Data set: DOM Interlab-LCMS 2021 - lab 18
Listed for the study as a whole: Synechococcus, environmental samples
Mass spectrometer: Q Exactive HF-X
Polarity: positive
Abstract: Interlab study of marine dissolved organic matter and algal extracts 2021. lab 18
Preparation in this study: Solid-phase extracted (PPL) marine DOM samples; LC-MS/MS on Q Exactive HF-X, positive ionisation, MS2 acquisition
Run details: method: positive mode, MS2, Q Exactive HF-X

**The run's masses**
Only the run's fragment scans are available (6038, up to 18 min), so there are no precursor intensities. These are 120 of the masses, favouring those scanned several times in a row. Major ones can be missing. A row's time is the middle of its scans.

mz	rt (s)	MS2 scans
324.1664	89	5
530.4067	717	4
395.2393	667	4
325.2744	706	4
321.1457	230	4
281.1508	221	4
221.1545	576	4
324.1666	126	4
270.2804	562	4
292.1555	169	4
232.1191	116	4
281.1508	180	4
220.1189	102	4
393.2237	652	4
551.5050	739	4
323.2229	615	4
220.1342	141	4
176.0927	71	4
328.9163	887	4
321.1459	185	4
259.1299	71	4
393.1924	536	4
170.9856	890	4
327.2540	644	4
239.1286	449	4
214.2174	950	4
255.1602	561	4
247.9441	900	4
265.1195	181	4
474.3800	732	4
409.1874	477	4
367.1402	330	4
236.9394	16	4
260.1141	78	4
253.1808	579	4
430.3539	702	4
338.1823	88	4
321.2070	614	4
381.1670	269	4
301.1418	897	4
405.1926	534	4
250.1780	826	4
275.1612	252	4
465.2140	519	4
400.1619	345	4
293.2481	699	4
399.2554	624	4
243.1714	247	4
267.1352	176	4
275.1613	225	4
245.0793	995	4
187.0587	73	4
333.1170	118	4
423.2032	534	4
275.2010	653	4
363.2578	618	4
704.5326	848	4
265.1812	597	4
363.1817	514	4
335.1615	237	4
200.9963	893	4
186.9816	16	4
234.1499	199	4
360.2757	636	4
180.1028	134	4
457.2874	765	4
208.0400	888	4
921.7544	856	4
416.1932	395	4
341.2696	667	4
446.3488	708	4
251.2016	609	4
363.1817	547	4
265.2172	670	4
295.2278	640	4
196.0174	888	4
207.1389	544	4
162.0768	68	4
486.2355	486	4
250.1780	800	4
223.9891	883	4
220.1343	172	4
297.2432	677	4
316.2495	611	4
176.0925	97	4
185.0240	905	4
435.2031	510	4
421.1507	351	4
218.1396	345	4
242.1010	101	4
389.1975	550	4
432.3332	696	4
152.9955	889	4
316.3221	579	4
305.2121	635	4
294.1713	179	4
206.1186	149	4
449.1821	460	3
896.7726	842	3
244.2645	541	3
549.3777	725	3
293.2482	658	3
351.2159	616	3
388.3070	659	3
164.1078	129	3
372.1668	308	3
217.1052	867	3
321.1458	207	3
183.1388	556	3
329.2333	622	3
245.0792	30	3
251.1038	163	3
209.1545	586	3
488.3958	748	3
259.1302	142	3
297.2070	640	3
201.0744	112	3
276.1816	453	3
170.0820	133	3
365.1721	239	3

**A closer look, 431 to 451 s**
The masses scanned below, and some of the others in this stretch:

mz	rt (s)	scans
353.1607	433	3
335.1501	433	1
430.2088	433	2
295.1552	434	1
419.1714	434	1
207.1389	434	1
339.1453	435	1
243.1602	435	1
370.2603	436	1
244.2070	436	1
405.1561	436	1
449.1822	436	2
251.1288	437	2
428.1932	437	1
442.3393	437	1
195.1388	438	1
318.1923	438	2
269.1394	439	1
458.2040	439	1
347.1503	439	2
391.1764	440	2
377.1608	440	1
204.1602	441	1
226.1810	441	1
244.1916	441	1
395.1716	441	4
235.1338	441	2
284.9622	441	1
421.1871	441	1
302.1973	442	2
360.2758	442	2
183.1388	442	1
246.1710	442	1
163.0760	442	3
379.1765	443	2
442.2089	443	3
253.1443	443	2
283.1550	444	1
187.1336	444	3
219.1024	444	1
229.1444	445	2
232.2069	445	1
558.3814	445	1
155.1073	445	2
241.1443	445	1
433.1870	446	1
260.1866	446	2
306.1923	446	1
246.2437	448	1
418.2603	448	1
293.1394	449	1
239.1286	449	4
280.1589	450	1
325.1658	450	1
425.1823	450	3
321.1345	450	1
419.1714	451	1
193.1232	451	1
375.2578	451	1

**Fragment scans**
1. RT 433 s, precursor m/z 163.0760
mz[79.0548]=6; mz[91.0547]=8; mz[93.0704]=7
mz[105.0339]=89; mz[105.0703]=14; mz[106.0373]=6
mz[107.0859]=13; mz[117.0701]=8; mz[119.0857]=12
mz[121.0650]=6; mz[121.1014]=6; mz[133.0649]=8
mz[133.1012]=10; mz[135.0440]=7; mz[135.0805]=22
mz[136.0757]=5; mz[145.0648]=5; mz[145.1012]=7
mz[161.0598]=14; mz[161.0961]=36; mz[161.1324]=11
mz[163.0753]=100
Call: Composition C10H11O2+; not identified further. Confidence 1.00.
Structure candidates for C10H10O2 [M+H]+, most likely first: Allyl benzoate, C=CCOC(=O)c1ccccc1, p=0.19 | Benzoylacetone, CC(=O)CC(=O)c1ccccc1, p=0.10 | cyclopropyl benzoate, O=C(OC1CC1)c1ccccc1, p=0.06 | other, p=0.65
Peak assignments: 163.0753 = C10H11O2+ precursor | 145.0648 = C10H9O+ (H2O lost) | 135.0805 = C9H11O+ (CO lost) | 135.0440 = C8H7O2+ (C2H4 lost) | 133.0649 = C9H9O+ (CH2O lost) | 121.0650 = C8H9O+ (C2H2O lost) | 119.0857 = C9H11+ (CO2 lost) | 117.0701 = C9H9+ (CH2O2 lost) | 107.0859 = C8H11+ (C2O2 lost) | 105.0703 = C8H9+ (C2H2O2 lost) | 105.0339 = C7H5O+ (C3H6O lost) | 93.0704 = C7H9+ (C3H2O2 lost) | 91.0547 = C7H7+ (C3H4O2 lost) | 79.0548 = C6H7+ (C4H4O2 lost)

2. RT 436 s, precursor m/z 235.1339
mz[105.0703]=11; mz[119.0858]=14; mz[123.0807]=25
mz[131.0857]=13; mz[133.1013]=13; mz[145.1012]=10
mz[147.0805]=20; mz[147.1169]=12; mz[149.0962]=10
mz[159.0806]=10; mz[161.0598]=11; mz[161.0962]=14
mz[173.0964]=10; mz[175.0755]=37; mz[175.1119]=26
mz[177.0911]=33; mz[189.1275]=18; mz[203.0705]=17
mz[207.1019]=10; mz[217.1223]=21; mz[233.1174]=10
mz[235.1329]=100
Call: Composition C14H19O3+; not identified further. Confidence 1.00.
Peak assignments: 235.1329 = C14H19O3+ precursor | 217.1223 = C14H17O2+ (H2O lost) | 207.1019 = C12H15O3+ (C2H4 lost) | 189.1275 = C13H17O+ (CH2O2 lost) | 177.0911 = C11H13O2+ (C3H6O lost) | 175.1119 = C12H15O+ (C2H4O2 lost) | 175.0755 = C11H11O2+ (C3H8O lost) | 173.0964 = C12H13O+ (C2H6O2 lost) | 161.0962 = C11H13O+ (C3H6O2 lost) | 161.0598 = C10H9O2+ (C4H10O lost) | 159.0806 = C11H11O+ (C3H8O2 lost) | 149.0962 = C10H13O+ (C4H6O2 lost) | 147.1169 = C11H15+ (C3H4O3 lost) | 147.0805 = C10H11O+ (C4H8O2 lost) | 145.1012 = C11H13+ (C3H6O3 lost) | 133.1013 = C10H13+ | 131.0857 = C10H11+ | 123.0807 = C8H11O+ | 119.0858 = C9H11+ | 105.0703 = C8H9+

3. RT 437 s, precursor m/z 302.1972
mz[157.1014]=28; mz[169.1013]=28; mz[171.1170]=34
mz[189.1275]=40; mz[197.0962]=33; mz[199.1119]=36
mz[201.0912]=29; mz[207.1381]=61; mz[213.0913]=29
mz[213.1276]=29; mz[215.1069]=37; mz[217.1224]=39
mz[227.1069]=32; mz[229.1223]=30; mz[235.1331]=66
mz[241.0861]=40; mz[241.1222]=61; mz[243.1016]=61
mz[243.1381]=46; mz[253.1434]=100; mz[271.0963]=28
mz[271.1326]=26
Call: Likely formula C15H24O5 ([M+NH4]+, ion C15H28NO5+).

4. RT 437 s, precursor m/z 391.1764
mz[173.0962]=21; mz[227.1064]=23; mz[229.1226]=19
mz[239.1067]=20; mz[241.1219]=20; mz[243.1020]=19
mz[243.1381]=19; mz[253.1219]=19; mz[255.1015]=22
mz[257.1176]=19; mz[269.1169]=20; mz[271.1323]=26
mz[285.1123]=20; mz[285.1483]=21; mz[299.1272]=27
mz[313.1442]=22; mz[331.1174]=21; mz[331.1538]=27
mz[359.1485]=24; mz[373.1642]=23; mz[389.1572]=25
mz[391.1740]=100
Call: Composition C21H27O7+; not identified further. Confidence 1.00.
Peak assignments: 391.1740 = C21H27O7+ precursor | 373.1642 = C21H25O6+ (H2O lost) | 359.1485 = C20H23O6+ (CH4O lost) | 331.1538 = C19H23O5+ (C2H4O2 lost) | 331.1174 = C18H19O6+ (C3H8O lost) | 313.1442 = C19H21O4+ (C2H6O3 lost) | 299.1272 = C18H19O4+ (C3H8O3 lost) | 285.1483 = C18H21O3+ | 285.1123 = C17H17O4+ | 271.1323 = C17H19O3+ | 269.1169 = C17H17O3+ | 257.1176 = C16H17O3+ | 255.1015 = C16H15O3+ | 253.1219 = C17H17O2+ | 243.1381 = C16H19O2+ | 243.1020 = C15H15O3+ | 241.1219 = C16H17O2+ | 239.1067 = C16H15O2+ | 229.1226 = C15H17O2+ | 227.1064 = C15H15O2+ | 173.0962 = C12H13O+

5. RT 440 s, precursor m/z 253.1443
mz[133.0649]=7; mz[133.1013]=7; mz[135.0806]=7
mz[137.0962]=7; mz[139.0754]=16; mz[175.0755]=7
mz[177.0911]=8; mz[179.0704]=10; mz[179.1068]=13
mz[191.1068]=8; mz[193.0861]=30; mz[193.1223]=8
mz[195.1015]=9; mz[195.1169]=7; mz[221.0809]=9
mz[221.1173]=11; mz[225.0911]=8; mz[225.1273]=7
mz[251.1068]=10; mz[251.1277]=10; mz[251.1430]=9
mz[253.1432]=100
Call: Likely formula C14H20O4 ([M+H]+, ion C14H21O4+). Confidence 0.92.
Peak assignments: 253.1432 = C14H21O4+ precursor | 221.1173 = C13H17O3+ (CH4O lost) | 195.1015 = C11H15O3+ (C3H6O lost) | 193.1223 = C12H17O2+ (C2H4O2 lost) | 193.0861 = C11H13O3+ (C3H8O lost) | 191.1068 = C12H15O2+ (C2H6O2 lost) | 179.1068 = C11H15O2+ (C3H6O2 lost) | 179.0704 = C10H11O3+ (C4H10O lost) | 177.0911 = C11H13O2+ (C3H8O2 lost) | 175.0755 = C11H11O2+ | 139.0754 = C8H11O2+ | 137.0962 = C9H13O+ | 135.0806 = C9H11O+ | 133.1013 = C10H13+ | 133.0649 = C9H9O+

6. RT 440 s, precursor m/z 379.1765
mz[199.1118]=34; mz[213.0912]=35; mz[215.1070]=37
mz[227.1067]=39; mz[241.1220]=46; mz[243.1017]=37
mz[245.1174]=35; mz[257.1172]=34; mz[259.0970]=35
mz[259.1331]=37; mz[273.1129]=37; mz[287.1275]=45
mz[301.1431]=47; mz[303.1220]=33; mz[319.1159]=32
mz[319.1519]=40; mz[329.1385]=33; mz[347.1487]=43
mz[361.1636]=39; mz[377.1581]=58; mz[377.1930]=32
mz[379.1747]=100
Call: Likely formula C20H26O7 ([M+H]+, ion C20H27O7+). Confidence 0.94.
Peak assignments: 379.1747 = C20H27O7+ precursor | 361.1636 = C20H25O6+ (H2O lost) | 347.1487 = C19H23O6+ (CH4O lost) | 329.1385 = C19H21O5+ | 303.1220 = C17H19O5+ (C3H8O2 lost) | 301.1431 = C18H21O4+ (C2H6O3 lost) | 287.1275 = C17H19O4+ (C3H8O3 lost) | 273.1129 = C16H17O4+ | 259.1331 = C16H19O3+ | 259.0970 = C15H15O4+ | 257.1172 = C16H17O3+ | 245.1174 = C15H17O3+ | 243.1017 = C15H15O3+ | 241.1220 = C16H17O2+ | 227.1067 = C15H15O2+ | 215.1070 = C14H15O2+ | 213.0912 = C14H13O2+ | 199.1118 = C14H15O+

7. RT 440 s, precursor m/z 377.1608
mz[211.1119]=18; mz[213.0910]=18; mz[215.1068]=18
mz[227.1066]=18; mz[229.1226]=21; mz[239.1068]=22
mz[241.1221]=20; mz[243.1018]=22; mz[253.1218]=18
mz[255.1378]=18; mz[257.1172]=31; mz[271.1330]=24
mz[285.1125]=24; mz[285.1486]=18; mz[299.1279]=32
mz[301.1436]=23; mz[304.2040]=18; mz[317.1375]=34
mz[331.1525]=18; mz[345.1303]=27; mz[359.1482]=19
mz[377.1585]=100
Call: Composition C20H25O7+; not identified further. Confidence 1.00.
Peak assignments: 377.1585 = C20H25O7+ precursor | 359.1482 = C20H23O6+ (H2O lost) | 317.1375 = C18H21O5+ (C2H4O2 lost) | 301.1436 = C18H21O4+ (C2H4O3 lost) | 299.1279 = C18H19O4+ (C2H6O3 lost) | 285.1486 = C18H21O3+ (C2H4O4 lost) | 285.1125 = C17H17O4+ (C3H8O3 lost) | 271.1330 = C17H19O3+ | 257.1172 = C16H17O3+ | 255.1378 = C17H19O2+ | 253.1218 = C17H17O2+ | 243.1018 = C15H15O3+ | 241.1221 = C16H17O2+ | 239.1068 = C16H15O2+ | 229.1226 = C15H17O2+ | 227.1066 = C15H15O2+ | 215.1068 = C14H15O2+ | 213.0910 = C14H13O2+ | 211.1119 = C15H15O+

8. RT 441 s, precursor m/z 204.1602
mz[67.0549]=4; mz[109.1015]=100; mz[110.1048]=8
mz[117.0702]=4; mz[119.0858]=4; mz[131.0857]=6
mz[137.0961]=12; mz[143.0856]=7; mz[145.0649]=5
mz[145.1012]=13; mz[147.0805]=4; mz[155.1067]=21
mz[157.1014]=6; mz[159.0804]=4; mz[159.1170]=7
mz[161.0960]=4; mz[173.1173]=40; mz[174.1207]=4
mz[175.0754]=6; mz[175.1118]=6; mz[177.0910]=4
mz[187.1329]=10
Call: Likely formula C10H18O3 ([M+NH4]+, ion C10H22NO3+). Confidence 0.99.
Peak assignments: 187.1329 = C10H19O3+ (NH3 lost) | 173.1173 = C9H17O3+ (CH5N lost) | 155.1067 = C9H15O2+ | 137.0961 = C9H13O+ | 119.0858 = C9H11+ | 109.1015 = C8H13+ | 67.0549 = C5H7+

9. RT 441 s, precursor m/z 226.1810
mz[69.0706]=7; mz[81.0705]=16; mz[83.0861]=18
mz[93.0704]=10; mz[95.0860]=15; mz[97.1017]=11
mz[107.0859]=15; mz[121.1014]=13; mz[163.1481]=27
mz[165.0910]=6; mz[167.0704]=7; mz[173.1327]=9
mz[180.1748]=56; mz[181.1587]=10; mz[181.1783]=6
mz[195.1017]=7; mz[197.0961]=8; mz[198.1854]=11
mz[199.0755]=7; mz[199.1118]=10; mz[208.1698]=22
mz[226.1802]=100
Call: Composition C13H24NO2+; not identified further. Confidence 1.00.
Peak assignments: 226.1802 = C13H24NO2+ precursor | 208.1698 = C13H22NO+ (H2O lost) | 198.1854 = C12H24NO+ (CO lost) | 181.1587 = C12H21O+ (CH3NO lost) | 180.1748 = C12H22N+ (CH2O2 lost) | 173.1327 = C13H17+ (2 H2O + NH3 lost) | 163.1481 = C12H19+ (CH5NO2 lost) | 121.1014 = C9H13+ | 107.0859 = C8H11+ | 97.1017 = C7H13+ | 95.0860 = C7H11+ | 93.0704 = C7H9+ | 83.0861 = C6H11+ | 81.0705 = C6H9+ | 69.0706 = C5H9+

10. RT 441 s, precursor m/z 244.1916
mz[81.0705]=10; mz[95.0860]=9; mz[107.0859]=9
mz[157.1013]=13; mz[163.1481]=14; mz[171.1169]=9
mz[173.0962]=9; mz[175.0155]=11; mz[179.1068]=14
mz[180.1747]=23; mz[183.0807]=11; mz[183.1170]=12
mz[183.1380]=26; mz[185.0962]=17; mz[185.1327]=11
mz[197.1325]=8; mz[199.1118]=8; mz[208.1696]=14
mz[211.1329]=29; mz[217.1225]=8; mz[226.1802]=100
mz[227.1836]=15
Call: Likely formula C13H25NO3 ([M+H]+, ion C13H26NO3+). Confidence 0.84.
Structure candidates for C13H25NO3 [M+H]+, most likely first: N-Undecanoylglycine, CCCCCCCCCCC(=O)NCC(=O)O, p=0.34 | other, p=0.66
Peak assignments: 226.1802 = C13H24NO2+ (H2O lost) | 208.1696 = C13H22NO+ (2 H2O lost) | 183.1380 = C11H19O2+ (C2H7NO lost) | 180.1747 = C12H22N+ (CH2O2 + H2O lost) | 163.1481 = C12H19+ | 107.0859 = C8H11+ | 95.0860 = C7H11+ | 81.0705 = C6H9+

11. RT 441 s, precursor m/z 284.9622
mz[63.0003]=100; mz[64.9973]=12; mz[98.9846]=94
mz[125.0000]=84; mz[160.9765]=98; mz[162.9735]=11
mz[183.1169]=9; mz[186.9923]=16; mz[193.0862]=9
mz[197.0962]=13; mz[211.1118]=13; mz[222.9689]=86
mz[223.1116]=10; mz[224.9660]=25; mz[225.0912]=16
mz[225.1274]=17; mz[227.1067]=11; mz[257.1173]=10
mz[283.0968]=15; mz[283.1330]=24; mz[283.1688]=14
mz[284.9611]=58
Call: Tentatively Tris(2-chloroethyl) phosphate, O=P(OCCCl)(OCCCl)OCCCl (C6H12Cl3O4P, [M+H]+). Confidence 0.69.
Structure candidates for C6H12Cl3O4P [M+H]+, most likely first: Tris(2-chloroethyl) phosphate, O=P(OCCCl)(OCCCl)OCCCl, p=0.69 | other, p=0.31

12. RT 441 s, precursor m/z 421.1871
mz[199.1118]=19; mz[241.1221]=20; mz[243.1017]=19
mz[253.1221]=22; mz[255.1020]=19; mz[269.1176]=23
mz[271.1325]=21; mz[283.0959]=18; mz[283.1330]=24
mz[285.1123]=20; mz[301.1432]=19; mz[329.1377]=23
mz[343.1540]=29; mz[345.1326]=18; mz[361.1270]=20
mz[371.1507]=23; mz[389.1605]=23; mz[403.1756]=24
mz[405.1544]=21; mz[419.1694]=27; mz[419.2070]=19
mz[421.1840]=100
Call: Likely formula C22H28O8 ([M+H]+, ion C22H29O8+). Confidence 0.92.
Structure candidates for C22H28O8 [M+H]+, most likely first: COC(=O)C(CC=O)C1(C)CCC2C(=O)OC(c3ccoc3)CC2(C)C1C(=O)OC, p=0.39 | COC1=C(OC)C(=O)C2(C)C(C1)CC1OC(=O)CC3C(CO)=C(OC)C(=O)C2C13C, p=0.20 | other, p=0.41
Peak assignments: 421.1840 = C22H29O8+ precursor | 405.1544 = C21H25O8+ (CH4 lost) | 403.1756 = C22H27O7+ (H2O lost) | 389.1605 = C21H25O7+ (CH4O lost) | 371.1507 = C21H23O6+ | 361.1270 = C19H21O7+ (C3H8O lost) | 345.1326 = C19H21O6+ (C3H8O2 lost) | 343.1540 = C20H23O5+ (C2H6O3 lost) | 329.1377 = C19H21O5+ (C3H8O3 lost) | 301.1432 = C18H21O4+ | 285.1123 = C17H17O4+ | 283.1330 = C18H19O3+ | 271.1325 = C17H19O3+ | 269.1176 = C17H17O3+ | 255.1020 = C16H15O3+ | 253.1221 = C17H17O2+ | 243.1017 = C15H15O3+ | 241.1221 = C16H17O2+ | 199.1118 = C14H15O+

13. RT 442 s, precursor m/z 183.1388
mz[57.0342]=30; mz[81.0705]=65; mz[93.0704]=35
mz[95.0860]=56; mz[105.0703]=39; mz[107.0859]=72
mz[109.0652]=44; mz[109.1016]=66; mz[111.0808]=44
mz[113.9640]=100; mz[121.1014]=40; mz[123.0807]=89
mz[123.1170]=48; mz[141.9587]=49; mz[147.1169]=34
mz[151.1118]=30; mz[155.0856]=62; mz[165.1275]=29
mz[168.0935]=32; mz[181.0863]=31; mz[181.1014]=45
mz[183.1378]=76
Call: Composition C11H19O2+; not identified further. Confidence 1.00.
Structure candidates for C11H18O2 [M+H]+, most likely first: 6-(3-hexenyl)tetrahydro-2H-pyran-2-one, CCC=CCCC1CCCC(=O)O1, p=0.23 | Phomotenone, CCCC(O)C1=C(C)C(=O)CC1C, p=0.05 | 5,5-dimethyl-1,3,4,4a,6,7-hexahydroisochromen-3-ol, CC1(C)CCC=C2COC(O)CC21, p=0.03 | other, p=0.69
Peak assignments: 183.1378 = C11H19O2+ precursor | 165.1275 = C11H17O+ (H2O lost) | 151.1118 = C10H15O+ (CH4O lost) | 147.1169 = C11H15+ (2 H2O lost) | 123.1170 = C9H15+ (C2H4O2 lost) | 123.0807 = C8H11O+ (C3H8O lost) | 121.1014 = C9H13+ (C2H6O2 lost) | 111.0808 = C7H11O+ (C4H8O lost) | 109.1016 = C8H13+ (C3H6O2 lost) | 109.0652 = C7H9O+ (C4H10O lost) | 107.0859 = C8H11+ (C3H8O2 lost) | 105.0703 = C8H9+ | 95.0860 = C7H11+ (C4H8O2 lost) | 93.0704 = C7H9+ (C4H10O2 lost) | 81.0705 = C6H9+ | 57.0342 = C3H5O+

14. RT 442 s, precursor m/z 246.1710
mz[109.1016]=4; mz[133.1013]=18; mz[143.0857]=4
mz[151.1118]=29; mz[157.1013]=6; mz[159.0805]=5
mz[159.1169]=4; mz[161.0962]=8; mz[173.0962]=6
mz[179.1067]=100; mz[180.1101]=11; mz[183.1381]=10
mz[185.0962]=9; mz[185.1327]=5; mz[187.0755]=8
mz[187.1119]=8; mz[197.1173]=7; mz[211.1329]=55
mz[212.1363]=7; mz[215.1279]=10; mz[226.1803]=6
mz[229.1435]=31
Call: Likely formula C12H20O4 ([M+NH4]+, ion C12H24NO4+). Confidence 0.99.
Peak assignments: 229.1435 = C12H21O4+ (NH3 lost) | 215.1279 = C11H19O4+ (CH5N lost) | 211.1329 = C12H19O3+ (H2O + NH3 lost) | 197.1173 = C11H17O3+ | 183.1381 = C11H19O2+ (CH5NO2 lost) | 179.1067 = C11H15O2+ | 161.0962 = C11H13O+ | 157.1013 = C12H13+ | 151.1118 = C10H15O+ | 143.0857 = C11H11+ | 133.1013 = C10H13+ | 109.1016 = C8H13+

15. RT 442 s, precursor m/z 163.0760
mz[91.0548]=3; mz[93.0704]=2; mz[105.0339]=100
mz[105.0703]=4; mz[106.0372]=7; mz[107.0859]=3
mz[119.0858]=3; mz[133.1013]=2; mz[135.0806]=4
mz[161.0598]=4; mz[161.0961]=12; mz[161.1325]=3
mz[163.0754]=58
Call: Composition C10H11O2+; not identified further. Possibly formed in the source. Confidence 1.00.
Peak assignments: 163.0754 = C10H11O2+ precursor | 135.0806 = C9H11O+ (CO lost) | 105.0339 = C7H5O+ (C3H6O lost)

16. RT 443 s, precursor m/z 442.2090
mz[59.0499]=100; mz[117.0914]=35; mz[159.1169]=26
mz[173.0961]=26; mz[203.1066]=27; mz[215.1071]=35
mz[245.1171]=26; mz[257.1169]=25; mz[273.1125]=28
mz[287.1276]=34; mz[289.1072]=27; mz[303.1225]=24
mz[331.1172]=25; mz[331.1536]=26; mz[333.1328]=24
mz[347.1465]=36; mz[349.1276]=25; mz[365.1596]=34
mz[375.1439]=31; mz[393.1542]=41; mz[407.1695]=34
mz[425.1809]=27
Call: Ion formula probably C21H32NO9+. Confidence 0.62.
Peak assignments: 425.1809 = C21H29O9+ (NH3 lost) | 407.1695 = C21H27O8+ (H2O + NH3 lost) | 393.1542 = C20H25O8+ | 375.1439 = C20H23O7+ | 365.1596 = C19H25O7+ (C2H7NO2 lost) | 349.1276 = C18H21O7+ | 333.1328 = C18H21O6+ | 331.1536 = C19H23O5+ | 331.1172 = C18H19O6+ | 245.1171 = C15H17O3+ | 215.1071 = C14H15O2+ | 203.1066 = C13H15O2+ | 173.0961 = C12H13O+ | 159.1169 = C12H15+ | 117.0914 = C6H13O2+ | 59.0499 = C3H7O+

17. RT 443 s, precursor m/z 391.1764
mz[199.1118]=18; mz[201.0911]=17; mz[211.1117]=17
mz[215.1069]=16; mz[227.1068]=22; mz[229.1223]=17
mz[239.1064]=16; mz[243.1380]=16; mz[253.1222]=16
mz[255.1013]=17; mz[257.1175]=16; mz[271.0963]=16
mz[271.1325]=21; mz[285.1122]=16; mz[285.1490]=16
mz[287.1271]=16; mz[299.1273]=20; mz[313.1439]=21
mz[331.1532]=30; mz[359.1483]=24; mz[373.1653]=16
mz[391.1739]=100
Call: Likely formula C21H26O7 ([M+H]+, ion C21H27O7+). Confidence 1.00.
Structure candidates for C21H26O7 [M+H]+, most likely first: Salvinorin B, COC(=O)C1CC(O)C(=O)C2C1(C)CCC1C(=O)OC(c3ccoc3)CC12C, p=0.16 | other, p=0.84
Peak assignments: 391.1739 = C21H27O7+ precursor | 373.1653 = C21H25O6+ (H2O lost) | 359.1483 = C20H23O6+ (CH4O lost) | 331.1532 = C19H23O5+ (C2H4O2 lost) | 313.1439 = C19H21O4+ (C2H6O3 lost) | 299.1273 = C18H19O4+ (C3H8O3 lost) | 287.1271 = C17H19O4+ | 285.1490 = C18H21O3+ | 285.1122 = C17H17O4+ | 271.1325 = C17H19O3+ | 271.0963 = C16H15O4+ | 257.1175 = C16H17O3+ | 255.1013 = C16H15O3+ | 253.1222 = C17H17O2+ | 243.1380 = C16H19O2+ | 239.1064 = C16H15O2+ | 229.1223 = C15H17O2+ | 227.1068 = C15H15O2+ | 215.1069 = C14H15O2+ | 211.1117 = C15H15O+ | 201.0911 = C13H13O2+ | 199.1118 = C14H15O+

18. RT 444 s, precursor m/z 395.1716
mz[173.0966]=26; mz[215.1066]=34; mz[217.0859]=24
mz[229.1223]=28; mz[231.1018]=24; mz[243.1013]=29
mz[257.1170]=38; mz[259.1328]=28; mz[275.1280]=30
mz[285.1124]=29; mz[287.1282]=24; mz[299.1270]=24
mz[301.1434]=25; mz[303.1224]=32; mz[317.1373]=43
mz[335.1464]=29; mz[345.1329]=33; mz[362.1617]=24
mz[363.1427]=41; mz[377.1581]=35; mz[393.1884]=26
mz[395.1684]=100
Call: Ion formula probably C20H27O8+. Confidence 0.90.
Peak assignments: 395.1684 = C20H27O8+ precursor | 377.1581 = C20H25O7+ (H2O lost) | 363.1427 = C19H23O7+ (CH4O lost) | 345.1329 = C19H21O6+ | 317.1373 = C18H21O5+ (C2H6O3 lost) | 303.1224 = C17H19O5+ (C3H8O3 lost) | 301.1434 = C18H21O4+ (C2H6O4 lost) | 299.1270 = C18H19O4+ | 287.1282 = C17H19O4+ | 285.1124 = C17H17O4+ | 275.1280 = C16H19O4+ | 259.1328 = C16H19O3+ | 257.1170 = C16H17O3+ | 243.1013 = C15H15O3+ | 231.1018 = C14H15O3+ | 229.1223 = C15H17O2+ | 217.0859 = C13H13O3+ | 215.1066 = C14H15O2+ | 173.0966 = C12H13O+

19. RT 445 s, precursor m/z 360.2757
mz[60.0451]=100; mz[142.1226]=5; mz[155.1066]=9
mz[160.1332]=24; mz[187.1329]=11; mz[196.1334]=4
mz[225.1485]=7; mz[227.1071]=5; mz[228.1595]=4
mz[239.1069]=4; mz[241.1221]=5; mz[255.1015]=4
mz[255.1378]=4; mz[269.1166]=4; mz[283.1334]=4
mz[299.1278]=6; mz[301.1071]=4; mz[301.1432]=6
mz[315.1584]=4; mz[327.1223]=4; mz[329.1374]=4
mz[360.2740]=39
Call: Likely formula C19H37NO5 ([M+H]+, ion C19H38NO5+). Confidence 0.72.
Peak assignments: 360.2740 = C19H38NO5+ precursor | 187.1329 = C10H19O3+ | 160.1332 = C8H18NO2+ | 155.1066 = C9H15O2+ | 142.1226 = C8H16NO+ | 60.0451 = C2H6NO+

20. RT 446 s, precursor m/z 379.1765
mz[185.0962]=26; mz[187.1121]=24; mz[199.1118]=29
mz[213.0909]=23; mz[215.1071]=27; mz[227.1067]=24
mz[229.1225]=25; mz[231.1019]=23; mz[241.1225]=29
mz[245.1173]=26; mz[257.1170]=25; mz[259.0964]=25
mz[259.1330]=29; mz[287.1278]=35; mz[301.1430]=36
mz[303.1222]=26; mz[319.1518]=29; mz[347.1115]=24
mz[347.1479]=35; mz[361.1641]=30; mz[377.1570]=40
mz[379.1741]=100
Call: Likely formula C20H26O7 ([M+H]+, ion C20H27O7+). Confidence 0.95.
Peak assignments: 379.1741 = C20H27O7+ precursor | 361.1641 = C20H25O6+ (H2O lost) | 347.1479 = C19H23O6+ (CH4O lost) | 303.1222 = C17H19O5+ (C3H8O2 lost) | 301.1430 = C18H21O4+ (C2H6O3 lost) | 287.1278 = C17H19O4+ (C3H8O3 lost) | 259.1330 = C16H19O3+ | 259.0964 = C15H15O4+ | 257.1170 = C16H17O3+ | 245.1173 = C15H17O3+ | 241.1225 = C16H17O2+ | 231.1019 = C14H15O3+ | 229.1225 = C15H17O2+ | 227.1067 = C15H15O2+ | 215.1071 = C14H15O2+ | 213.0909 = C14H13O2+ | 199.1118 = C14H15O+ | 187.1121 = C13H15O+ | 185.0962 = C13H13O+

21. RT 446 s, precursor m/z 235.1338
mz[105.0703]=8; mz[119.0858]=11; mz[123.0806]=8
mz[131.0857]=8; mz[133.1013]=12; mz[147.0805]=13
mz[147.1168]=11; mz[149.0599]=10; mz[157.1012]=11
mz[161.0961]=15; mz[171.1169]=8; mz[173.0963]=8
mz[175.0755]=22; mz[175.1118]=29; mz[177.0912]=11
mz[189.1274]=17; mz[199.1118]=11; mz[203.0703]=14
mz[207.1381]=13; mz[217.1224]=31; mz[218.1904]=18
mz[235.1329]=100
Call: Appears at about the same time as scan 5, and the two masses fit one molecule, C14H20O4, as [M+H]+ there and [M+H-H2O]+ here. The ion is then C14H19O3+.
Peak assignments: 235.1329 = C14H19O3+ precursor | 217.1224 = C14H17O2+ (H2O lost) | 207.1381 = C13H19O2+ (CO lost) | 199.1118 = C14H15O+ (2 H2O lost) | 189.1274 = C13H17O+ (CH2O2 lost) | 177.0912 = C11H13O2+ (C3H6O lost) | 175.1118 = C12H15O+ (C2H4O2 lost) | 175.0755 = C11H11O2+ (C3H8O lost) | 173.0963 = C12H13O+ (C2H6O2 lost) | 171.1169 = C13H15+ (CH2O2 + H2O lost) | 161.0961 = C11H13O+ (C3H6O2 lost) | 157.1012 = C12H13+ (C2H6O3 lost) | 149.0599 = C9H9O2+ (C5H10O lost) | 147.1168 = C11H15+ (C3H4O3 lost) | 147.0805 = C10H11O+ (C4H8O2 lost) | 133.1013 = C10H13+ | 131.0857 = C10H11+ | 123.0806 = C8H11O+ | 119.0858 = C9H11+ | 105.0703 = C8H9+

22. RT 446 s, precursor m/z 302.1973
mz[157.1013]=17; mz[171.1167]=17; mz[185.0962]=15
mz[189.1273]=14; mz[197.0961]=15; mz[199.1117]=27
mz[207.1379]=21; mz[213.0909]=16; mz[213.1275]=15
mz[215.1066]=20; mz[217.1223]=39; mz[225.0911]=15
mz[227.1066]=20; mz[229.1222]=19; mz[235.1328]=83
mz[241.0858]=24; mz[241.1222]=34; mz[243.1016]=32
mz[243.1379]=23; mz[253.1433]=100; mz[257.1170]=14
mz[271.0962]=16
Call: Likely formula C15H24O5 ([M+NH4]+, ion C15H28NO5+).

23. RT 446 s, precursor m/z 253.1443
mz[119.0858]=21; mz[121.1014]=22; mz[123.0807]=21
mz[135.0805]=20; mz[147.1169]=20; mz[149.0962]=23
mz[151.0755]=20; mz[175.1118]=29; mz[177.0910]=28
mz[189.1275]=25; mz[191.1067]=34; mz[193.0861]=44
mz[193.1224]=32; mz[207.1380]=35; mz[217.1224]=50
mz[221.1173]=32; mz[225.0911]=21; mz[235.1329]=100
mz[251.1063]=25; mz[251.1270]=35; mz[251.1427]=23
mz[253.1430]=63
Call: Composition C14H21O4+; not identified further. Confidence 0.99.
Peak assignments: 253.1430 = C14H21O4+ precursor | 235.1329 = C14H19O3+ (H2O lost) | 221.1173 = C13H17O3+ (CH4O lost) | 217.1224 = C14H17O2+ (2 H2O lost) | 207.1380 = C13H19O2+ (CH2O2 lost) | 193.1224 = C12H17O2+ (C2H4O2 lost) | 193.0861 = C11H13O3+ (C3H8O lost) | 191.1067 = C12H15O2+ (C2H6O2 lost) | 189.1275 = C13H17O+ (CH2O2 + H2O lost) | 177.0910 = C11H13O2+ (C3H8O2 lost) | 175.1118 = C12H15O+ (C2H6O3 lost) | 151.0755 = C9H11O2+ | 149.0962 = C10H13O+ | 147.1169 = C11H15+ | 135.0805 = C9H11O+ | 123.0807 = C8H11O+ | 121.1014 = C9H13+ | 119.0858 = C9H11+

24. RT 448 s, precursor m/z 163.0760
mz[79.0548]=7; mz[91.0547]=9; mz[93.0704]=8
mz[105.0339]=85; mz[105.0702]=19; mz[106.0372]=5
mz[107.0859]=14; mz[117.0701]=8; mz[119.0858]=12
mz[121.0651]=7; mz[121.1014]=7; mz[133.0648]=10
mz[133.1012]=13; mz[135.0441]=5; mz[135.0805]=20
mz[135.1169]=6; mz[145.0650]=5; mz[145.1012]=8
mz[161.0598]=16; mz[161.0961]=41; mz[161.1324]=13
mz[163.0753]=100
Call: Composition C10H11O2+; not identified further. Possibly formed in the source. Confidence 1.00.
Peak assignments: 163.0753 = C10H11O2+ precursor | 145.0650 = C10H9O+ (H2O lost) | 135.0805 = C9H11O+ (CO lost) | 135.0441 = C8H7O2+ (C2H4 lost) | 133.0648 = C9H9O+ (CH2O lost) | 121.0651 = C8H9O+ (C2H2O lost) | 119.0858 = C9H11+ (CO2 lost) | 117.0701 = C9H9+ (CH2O2 lost) | 107.0859 = C8H11+ (C2O2 lost) | 105.0702 = C8H9+ (C2H2O2 lost) | 105.0339 = C7H5O+ (C3H6O lost) | 93.0704 = C7H9+ (C3H2O2 lost) | 91.0547 = C7H7+ (C3H4O2 lost) | 79.0548 = C6H7+ (C4H4O2 lost)

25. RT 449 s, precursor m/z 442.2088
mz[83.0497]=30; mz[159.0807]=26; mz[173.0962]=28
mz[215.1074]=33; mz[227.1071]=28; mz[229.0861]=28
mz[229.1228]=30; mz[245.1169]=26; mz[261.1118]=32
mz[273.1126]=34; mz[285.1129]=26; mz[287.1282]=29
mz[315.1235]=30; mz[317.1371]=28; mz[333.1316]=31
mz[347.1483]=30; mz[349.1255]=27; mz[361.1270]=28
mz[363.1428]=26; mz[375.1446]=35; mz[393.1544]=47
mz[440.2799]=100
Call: Ion formula probably C21H32NO9+. Confidence 0.72.
Peak assignments: 393.1544 = C20H25O8+ | 375.1446 = C20H23O7+ | 363.1428 = C19H23O7+ | 361.1270 = C19H21O7+ | 347.1483 = C19H23O6+ | 315.1235 = C18H19O5+ | 261.1118 = C15H17O4+ | 245.1169 = C15H17O3+ | 229.1228 = C15H17O2+ | 229.0861 = C14H13O3+ | 227.1071 = C15H15O2+ | 215.1074 = C14H15O2+ | 173.0962 = C12H13O+ | 159.0807 = C11H11O+ | 83.0497 = C5H7O+

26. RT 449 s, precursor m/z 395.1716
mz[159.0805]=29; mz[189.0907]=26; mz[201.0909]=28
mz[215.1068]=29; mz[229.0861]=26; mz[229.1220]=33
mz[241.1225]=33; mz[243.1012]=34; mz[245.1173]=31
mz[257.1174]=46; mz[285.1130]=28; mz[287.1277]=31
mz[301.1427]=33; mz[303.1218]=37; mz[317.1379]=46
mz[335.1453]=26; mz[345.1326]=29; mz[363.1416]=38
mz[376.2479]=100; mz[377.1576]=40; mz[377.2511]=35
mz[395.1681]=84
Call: Likely formula C20H26O8 ([M+H]+, ion C20H27O8+). Confidence 0.71.
Peak assignments: 395.1681 = C20H27O8+ precursor | 345.1326 = C19H21O6+ | 317.1379 = C18H21O5+ (C2H6O3 lost) | 303.1218 = C17H19O5+ (C3H8O3 lost) | 301.1427 = C18H21O4+ (C2H6O4 lost) | 287.1277 = C17H19O4+ | 285.1130 = C17H17O4+ | 257.1174 = C16H17O3+ | 245.1173 = C15H17O3+ | 243.1012 = C15H15O3+ | 241.1225 = C16H17O2+ | 229.1220 = C15H17O2+ | 229.0861 = C14H13O3+ | 215.1068 = C14H15O2+ | 201.0909 = C13H13O2+ | 189.0907 = C12H13O2+ | 159.0805 = C11H11O+

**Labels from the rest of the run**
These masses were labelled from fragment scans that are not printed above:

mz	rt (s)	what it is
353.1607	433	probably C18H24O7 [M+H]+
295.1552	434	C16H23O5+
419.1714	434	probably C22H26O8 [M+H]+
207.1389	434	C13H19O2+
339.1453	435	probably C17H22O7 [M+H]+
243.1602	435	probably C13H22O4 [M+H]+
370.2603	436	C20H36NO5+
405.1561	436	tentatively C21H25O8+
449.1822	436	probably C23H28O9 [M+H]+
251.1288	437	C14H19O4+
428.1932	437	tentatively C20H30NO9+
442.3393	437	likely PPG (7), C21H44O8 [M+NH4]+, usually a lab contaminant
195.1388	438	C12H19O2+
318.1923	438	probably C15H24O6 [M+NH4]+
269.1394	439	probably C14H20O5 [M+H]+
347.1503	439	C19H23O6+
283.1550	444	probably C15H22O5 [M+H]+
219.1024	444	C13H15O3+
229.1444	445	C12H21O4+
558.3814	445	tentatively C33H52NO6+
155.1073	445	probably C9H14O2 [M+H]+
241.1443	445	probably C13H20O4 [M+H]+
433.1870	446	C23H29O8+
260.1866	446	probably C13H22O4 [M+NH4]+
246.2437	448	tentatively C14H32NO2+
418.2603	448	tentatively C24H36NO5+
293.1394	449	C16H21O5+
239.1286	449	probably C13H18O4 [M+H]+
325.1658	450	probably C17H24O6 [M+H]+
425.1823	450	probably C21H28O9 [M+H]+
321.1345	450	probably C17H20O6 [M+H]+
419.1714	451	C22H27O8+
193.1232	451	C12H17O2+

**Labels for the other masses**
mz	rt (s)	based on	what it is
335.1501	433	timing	probably [M+H-H2O]+ of the molecule that gives 353.1607 (C18H24O7)
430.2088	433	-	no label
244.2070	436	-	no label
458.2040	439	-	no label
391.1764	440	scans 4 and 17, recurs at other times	probably C21H26O7 [M+H]+ (perhaps background, or a peak's tail)
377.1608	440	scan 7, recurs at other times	C20H25O7+ (perhaps background, or a peak's tail)
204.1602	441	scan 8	probably C10H18O3 [M+NH4]+
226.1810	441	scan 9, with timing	probably [M+H-H2O]+ of the molecule that gives 244.1916 (C13H25NO3)
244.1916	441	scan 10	probably C13H25NO3 [M+H]+
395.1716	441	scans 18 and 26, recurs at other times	probably C20H26O8 [M+H]+ (perhaps background, or a peak's tail)
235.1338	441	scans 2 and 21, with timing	probably [M+H-H2O]+ of the molecule that gives 253.1443 (C14H20O4)
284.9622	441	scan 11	tentatively Tris(2-chloroethyl) phosphate, C6H12Cl3O4P [M+H]+, usually a lab contaminant
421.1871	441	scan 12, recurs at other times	probably C22H28O8 [M+H]+ (perhaps background, or a peak's tail)
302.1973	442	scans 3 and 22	probably C15H24O5 [M+NH4]+
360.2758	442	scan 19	probably C19H37NO5 [M+H]+
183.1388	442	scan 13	C11H19O2+
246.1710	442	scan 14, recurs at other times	probably C12H20O4 [M+NH4]+ (perhaps background, or a peak's tail)
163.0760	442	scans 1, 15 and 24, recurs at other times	C10H11O2+ (perhaps background, or a peak's tail)
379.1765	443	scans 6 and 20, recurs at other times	probably C20H26O7 [M+H]+ (perhaps background, or a peak's tail)
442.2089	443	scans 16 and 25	tentatively C21H32NO9+
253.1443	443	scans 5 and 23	probably C14H20O4 [M+H]+
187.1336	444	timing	probably [M+H]+ of the molecule that gives 204.1602 (C10H18O3)
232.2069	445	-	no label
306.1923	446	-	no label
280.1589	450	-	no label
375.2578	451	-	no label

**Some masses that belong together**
- At 433 s, 2 masses probably come from one molecule, C18H24O7: 353.1607 [M+H]+ and 335.1501 [M+H-H2O]+.
- At 441 s, 2 masses probably come from one molecule, C10H18O3: 204.1602 [M+NH4]+ and 187.1336 [M+H]+.
- At 441 s, 2 masses probably come from one molecule, C13H25NO3: 244.1916 [M+H]+ and 226.1810 [M+H-H2O]+.
- At 443 s, 2 masses probably come from one molecule, C14H20O4: 253.1443 [M+H]+ and 235.1338 [M+H-H2O]+.